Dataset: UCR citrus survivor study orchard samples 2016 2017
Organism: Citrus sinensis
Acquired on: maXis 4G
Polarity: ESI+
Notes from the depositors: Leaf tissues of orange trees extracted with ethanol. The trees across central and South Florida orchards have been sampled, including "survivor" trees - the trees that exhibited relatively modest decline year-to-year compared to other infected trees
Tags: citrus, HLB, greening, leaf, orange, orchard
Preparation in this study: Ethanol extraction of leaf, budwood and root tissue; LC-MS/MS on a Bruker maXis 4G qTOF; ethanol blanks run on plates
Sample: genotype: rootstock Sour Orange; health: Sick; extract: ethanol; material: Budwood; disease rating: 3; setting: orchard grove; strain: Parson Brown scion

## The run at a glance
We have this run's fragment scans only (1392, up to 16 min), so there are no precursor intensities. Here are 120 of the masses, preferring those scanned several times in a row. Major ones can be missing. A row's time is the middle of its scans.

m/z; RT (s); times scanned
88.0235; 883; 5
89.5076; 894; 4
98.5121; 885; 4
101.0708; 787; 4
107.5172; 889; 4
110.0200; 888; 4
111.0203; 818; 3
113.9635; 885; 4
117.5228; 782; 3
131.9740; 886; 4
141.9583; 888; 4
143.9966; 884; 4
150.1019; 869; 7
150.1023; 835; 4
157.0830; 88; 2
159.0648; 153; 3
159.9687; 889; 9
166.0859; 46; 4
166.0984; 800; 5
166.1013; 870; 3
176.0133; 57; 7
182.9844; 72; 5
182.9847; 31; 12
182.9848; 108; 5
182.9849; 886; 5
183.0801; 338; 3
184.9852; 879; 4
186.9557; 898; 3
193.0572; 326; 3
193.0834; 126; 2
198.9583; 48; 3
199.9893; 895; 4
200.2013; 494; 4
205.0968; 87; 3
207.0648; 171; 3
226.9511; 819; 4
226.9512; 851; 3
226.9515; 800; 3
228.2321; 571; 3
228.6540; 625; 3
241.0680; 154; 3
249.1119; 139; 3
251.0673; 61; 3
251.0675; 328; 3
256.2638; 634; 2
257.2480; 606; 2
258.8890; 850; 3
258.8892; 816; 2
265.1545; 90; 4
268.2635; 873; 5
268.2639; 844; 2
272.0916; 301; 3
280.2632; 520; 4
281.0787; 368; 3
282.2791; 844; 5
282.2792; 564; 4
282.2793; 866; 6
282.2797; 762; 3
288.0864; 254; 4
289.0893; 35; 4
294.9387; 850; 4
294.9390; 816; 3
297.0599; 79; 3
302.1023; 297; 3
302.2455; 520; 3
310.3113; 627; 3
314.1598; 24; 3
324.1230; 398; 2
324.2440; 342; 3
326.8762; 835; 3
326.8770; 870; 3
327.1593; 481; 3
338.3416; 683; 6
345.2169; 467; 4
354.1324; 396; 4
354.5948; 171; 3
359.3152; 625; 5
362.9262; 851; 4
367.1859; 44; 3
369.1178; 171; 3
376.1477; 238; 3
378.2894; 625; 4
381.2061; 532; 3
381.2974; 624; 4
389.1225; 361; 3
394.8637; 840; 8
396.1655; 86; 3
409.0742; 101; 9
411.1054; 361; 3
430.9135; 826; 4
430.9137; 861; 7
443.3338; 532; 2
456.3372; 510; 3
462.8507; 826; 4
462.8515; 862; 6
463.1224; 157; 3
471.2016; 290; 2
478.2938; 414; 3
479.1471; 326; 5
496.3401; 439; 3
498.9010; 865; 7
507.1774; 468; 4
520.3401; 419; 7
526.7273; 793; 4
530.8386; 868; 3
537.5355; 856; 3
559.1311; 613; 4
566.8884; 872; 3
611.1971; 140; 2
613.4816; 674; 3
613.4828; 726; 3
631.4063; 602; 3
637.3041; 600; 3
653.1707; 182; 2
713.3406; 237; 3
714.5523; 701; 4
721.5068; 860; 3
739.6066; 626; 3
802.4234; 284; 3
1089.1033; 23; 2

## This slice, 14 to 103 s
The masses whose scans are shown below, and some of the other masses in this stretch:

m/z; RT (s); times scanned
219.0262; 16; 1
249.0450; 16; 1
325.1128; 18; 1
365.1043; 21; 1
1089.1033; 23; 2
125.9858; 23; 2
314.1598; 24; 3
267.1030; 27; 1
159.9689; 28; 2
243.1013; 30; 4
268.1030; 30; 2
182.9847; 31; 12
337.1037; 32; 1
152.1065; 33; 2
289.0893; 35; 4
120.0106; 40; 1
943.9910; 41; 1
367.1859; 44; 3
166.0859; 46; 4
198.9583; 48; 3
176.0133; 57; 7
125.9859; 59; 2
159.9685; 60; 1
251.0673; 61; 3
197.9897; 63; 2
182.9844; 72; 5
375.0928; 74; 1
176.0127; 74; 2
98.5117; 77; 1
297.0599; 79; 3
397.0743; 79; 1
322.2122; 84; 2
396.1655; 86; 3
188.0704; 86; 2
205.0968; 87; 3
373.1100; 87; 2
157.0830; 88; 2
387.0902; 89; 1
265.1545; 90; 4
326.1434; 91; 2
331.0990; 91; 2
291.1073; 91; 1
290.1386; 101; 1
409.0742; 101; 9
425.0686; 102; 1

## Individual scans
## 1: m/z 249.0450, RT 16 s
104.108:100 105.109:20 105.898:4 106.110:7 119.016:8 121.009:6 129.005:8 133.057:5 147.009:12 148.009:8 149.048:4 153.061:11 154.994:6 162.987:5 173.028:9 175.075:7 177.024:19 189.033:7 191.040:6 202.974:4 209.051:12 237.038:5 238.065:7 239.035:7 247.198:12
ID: Candidate ion formulas, none certain: C9H14ClN2O2S+, score 0.09. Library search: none.

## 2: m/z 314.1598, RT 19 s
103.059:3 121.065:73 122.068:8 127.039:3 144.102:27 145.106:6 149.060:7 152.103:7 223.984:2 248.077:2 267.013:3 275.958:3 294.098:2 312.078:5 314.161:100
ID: Ion formula probably C15H24NO6+. A better scan would help confirm this.
Peak assignments: m/z 121.065 C8H9O+; m/z 127.039 C6H7O3+; m/z 144.102 C7H14NO2+; m/z 149.060 C9H9O2+; m/z 314.161 precursor

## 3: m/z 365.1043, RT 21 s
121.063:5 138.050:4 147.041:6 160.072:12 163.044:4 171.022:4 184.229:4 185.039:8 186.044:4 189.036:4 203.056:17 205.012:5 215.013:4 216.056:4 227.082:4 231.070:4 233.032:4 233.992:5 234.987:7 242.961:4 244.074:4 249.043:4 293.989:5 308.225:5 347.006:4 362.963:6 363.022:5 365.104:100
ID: Ion formula probably C12H22NaO11+. A better scan would help confirm this.

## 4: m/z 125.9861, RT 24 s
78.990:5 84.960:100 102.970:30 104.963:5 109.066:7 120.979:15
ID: Likely calcium adduct ion: CaC3H4NO2+.

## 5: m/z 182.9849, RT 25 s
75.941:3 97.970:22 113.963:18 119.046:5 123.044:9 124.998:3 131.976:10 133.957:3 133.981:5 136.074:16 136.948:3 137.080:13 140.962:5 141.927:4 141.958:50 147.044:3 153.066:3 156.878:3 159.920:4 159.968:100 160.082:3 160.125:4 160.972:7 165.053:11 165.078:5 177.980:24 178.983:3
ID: Likely inorganic or metal-containing ion.

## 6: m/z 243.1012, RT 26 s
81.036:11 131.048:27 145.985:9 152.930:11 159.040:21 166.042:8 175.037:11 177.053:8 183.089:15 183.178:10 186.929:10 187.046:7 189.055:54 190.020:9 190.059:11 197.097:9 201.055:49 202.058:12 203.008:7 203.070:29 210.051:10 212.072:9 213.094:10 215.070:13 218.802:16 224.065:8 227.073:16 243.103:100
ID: The ion is C15H15O3+.

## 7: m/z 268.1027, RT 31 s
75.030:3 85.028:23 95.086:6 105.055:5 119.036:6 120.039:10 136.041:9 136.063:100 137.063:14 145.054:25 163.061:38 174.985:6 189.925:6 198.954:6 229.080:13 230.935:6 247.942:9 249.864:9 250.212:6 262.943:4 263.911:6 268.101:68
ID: No formula scored well. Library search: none.

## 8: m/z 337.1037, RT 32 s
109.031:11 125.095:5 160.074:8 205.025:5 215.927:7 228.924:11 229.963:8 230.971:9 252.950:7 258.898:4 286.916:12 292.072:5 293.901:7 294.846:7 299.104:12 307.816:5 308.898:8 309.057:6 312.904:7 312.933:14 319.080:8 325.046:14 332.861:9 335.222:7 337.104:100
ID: Ion formula probably C18H18NaO5+. This ion alone may not settle the call.

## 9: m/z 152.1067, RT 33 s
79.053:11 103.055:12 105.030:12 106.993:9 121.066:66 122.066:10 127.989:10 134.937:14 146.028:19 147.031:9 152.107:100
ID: The ion is C9H14NO+. A better scan would help confirm this.
Peak assignments: m/z 79.053 C6H7+ loss of C3H7NO; m/z 103.055 C8H7+; m/z 121.066 C8H9O+ loss of CH5N; m/z 152.107 precursor

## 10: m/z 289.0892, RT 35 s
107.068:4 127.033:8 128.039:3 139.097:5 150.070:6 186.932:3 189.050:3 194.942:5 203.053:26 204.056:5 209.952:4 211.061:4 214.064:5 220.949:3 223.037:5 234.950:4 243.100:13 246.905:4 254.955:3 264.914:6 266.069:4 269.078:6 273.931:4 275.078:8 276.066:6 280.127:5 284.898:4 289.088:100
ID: The ion is C10H18NaO8+. A better scan would help confirm this.

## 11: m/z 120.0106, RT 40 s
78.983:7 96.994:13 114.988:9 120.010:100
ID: The ion is C3H6NO2S+. A better scan would help confirm this.

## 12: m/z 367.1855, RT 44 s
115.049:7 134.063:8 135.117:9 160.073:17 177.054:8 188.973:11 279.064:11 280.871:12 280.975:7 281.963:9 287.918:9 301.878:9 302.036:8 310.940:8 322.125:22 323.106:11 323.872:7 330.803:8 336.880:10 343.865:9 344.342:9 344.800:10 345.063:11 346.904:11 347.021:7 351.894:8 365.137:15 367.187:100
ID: The ion is C18H27N2O6+. A better scan would help confirm this.

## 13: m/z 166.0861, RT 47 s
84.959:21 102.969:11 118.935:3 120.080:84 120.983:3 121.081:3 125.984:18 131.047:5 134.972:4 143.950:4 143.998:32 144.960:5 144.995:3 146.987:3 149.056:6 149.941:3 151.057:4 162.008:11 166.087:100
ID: The ion is C9H12NO2+. A better scan would help confirm this.

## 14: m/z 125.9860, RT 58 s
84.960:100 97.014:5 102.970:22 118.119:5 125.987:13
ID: Likely calcium adduct ion: CaC3H4NO2+. A better scan would help confirm this.

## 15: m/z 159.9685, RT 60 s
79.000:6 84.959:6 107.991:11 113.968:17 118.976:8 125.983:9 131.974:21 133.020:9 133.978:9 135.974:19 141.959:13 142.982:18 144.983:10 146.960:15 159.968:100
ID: Likely inorganic or metal-containing ion. A better scan would help confirm this.

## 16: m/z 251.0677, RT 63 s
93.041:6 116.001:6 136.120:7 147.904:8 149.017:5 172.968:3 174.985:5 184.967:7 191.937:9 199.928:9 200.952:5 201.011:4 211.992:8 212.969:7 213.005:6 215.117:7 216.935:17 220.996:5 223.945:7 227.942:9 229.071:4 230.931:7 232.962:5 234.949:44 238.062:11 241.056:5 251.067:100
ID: Ion formula probably C14H12NaO3+. This ion alone may not settle the call.

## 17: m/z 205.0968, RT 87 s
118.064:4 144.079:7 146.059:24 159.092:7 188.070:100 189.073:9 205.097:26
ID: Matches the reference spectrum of Tryptophan. Formula C11H12N2O2, ion [M+H]+, structure NC(Cc1c[nH]c2ccccc12)C(=O)O. Could also be O=C(O)CNCc1c[nH]c2ccccc12. Class: Organoheterocyclic compounds / Indoles and derivatives.
Peak assignments: m/z 118.064 C8H8N+ loss of C3H5NO2; m/z 144.079 C10H10N+ loss of CH3NO2; m/z 146.059 C9H8NO+ loss of C2H5NO; m/z 159.092 C10H11N2+ loss of CH2O2; m/z 188.070 C11H10NO2+ loss of NH3; m/z 205.097 precursor

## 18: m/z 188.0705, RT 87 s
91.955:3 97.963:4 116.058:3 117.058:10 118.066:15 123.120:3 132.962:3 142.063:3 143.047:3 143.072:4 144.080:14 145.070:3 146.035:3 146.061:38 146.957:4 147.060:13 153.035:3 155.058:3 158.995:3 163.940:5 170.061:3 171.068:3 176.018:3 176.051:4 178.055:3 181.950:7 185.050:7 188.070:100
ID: Elutes with scan 17, and the two masses fit one molecule, C11H12N2O2, as [M+H]+ there and [M+H-NH3]+ here. That would make the ion C11H10NO2+.
Peak assignments: m/z 118.066 C8H8N+ loss of C3H2O2; m/z 144.080 C10H10N+ loss of CO2; m/z 146.061 C9H8NO+ loss of C2H2O; m/z 170.061 C11H8NO+ loss of H2O; m/z 188.070 precursor

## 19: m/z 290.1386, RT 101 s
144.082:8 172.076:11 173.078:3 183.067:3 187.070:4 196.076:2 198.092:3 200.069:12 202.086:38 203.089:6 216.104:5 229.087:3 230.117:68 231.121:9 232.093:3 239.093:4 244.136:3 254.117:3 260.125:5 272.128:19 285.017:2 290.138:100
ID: Level 3: related to the [M+H]+ ion of Dubinidine, COc1c2c(nc3ccccc13)OC(C(C)(O)CO)C2, with +CH2 (+14.0157 Da). 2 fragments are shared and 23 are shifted. Formula C16H19NO4, [M+H]+. The link is tentative.
Peak assignments: m/z 144.082 C10H10N+; m/z 172.076 C11H10NO+; m/z 196.076 C13H10NO+; m/z 198.092 C13H12NO+ loss of C3H8O3; m/z 200.069 C12H10NO2+ loss of C4H10O2; m/z 202.086 C12H12NO2+ loss of C4H8O2; m/z 230.117 C14H16NO2+ loss of C2H4O2; m/z 254.117 C16H16NO2+ loss of 2 H2O; m/z 272.128 C16H18NO3+ loss of H2O; m/z 290.138 precursor

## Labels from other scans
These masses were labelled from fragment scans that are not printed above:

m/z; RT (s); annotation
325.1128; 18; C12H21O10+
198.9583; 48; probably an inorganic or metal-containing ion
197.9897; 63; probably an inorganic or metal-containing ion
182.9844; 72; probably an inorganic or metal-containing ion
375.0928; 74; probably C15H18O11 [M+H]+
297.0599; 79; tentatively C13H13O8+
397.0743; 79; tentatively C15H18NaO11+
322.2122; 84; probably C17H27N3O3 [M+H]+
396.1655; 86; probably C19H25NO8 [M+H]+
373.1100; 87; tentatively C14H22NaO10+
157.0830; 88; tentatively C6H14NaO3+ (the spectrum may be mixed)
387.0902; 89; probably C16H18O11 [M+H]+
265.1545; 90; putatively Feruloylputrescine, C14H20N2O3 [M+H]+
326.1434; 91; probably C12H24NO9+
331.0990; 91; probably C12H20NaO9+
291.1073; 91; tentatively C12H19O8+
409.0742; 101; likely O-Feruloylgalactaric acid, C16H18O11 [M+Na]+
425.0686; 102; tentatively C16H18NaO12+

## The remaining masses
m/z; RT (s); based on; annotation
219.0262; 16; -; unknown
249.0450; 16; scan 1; unknown
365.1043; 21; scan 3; tentatively C12H22NaO11+
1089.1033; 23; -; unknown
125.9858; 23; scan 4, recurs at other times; probably a calcium adduct ion (perhaps background, or a peak's tail)
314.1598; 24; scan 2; tentatively C15H24NO6+
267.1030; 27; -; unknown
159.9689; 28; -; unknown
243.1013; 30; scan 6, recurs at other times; probably C15H15O3+ (perhaps background, or a peak's tail)
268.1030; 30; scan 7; unknown
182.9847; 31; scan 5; probably an inorganic or metal-containing ion
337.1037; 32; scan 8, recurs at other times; tentatively C18H18NaO5+ (perhaps background, or a peak's tail)
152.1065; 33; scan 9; probably C9H14NO+
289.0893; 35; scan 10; probably C10H18NaO8+
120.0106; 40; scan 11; probably C3H6NO2S+
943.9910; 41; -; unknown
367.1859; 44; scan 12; probably C18H27N2O6+
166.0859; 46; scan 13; probably C9H12NO2+
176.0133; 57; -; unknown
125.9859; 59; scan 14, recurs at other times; probably a calcium adduct ion (perhaps background, or a peak's tail)
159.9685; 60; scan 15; probably an inorganic or metal-containing ion
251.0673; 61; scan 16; tentatively C14H12NaO3+
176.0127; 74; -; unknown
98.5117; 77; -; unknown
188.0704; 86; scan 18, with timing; probably [M+H-NH3]+ of the molecule that gives 205.0968 (putatively Tryptophan or an isomer)
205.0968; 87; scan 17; putatively Tryptophan or an isomer, C11H12N2O2 [M+H]+
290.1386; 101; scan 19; probably C16H19NO4 [M+H]+

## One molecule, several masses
- At 87 s, 2 masses probably come from one molecule, putatively Tryptophan or an isomer (C11H12N2O2): 205.0968 [M+H]+ and 188.0704 [M+H-NH3]+.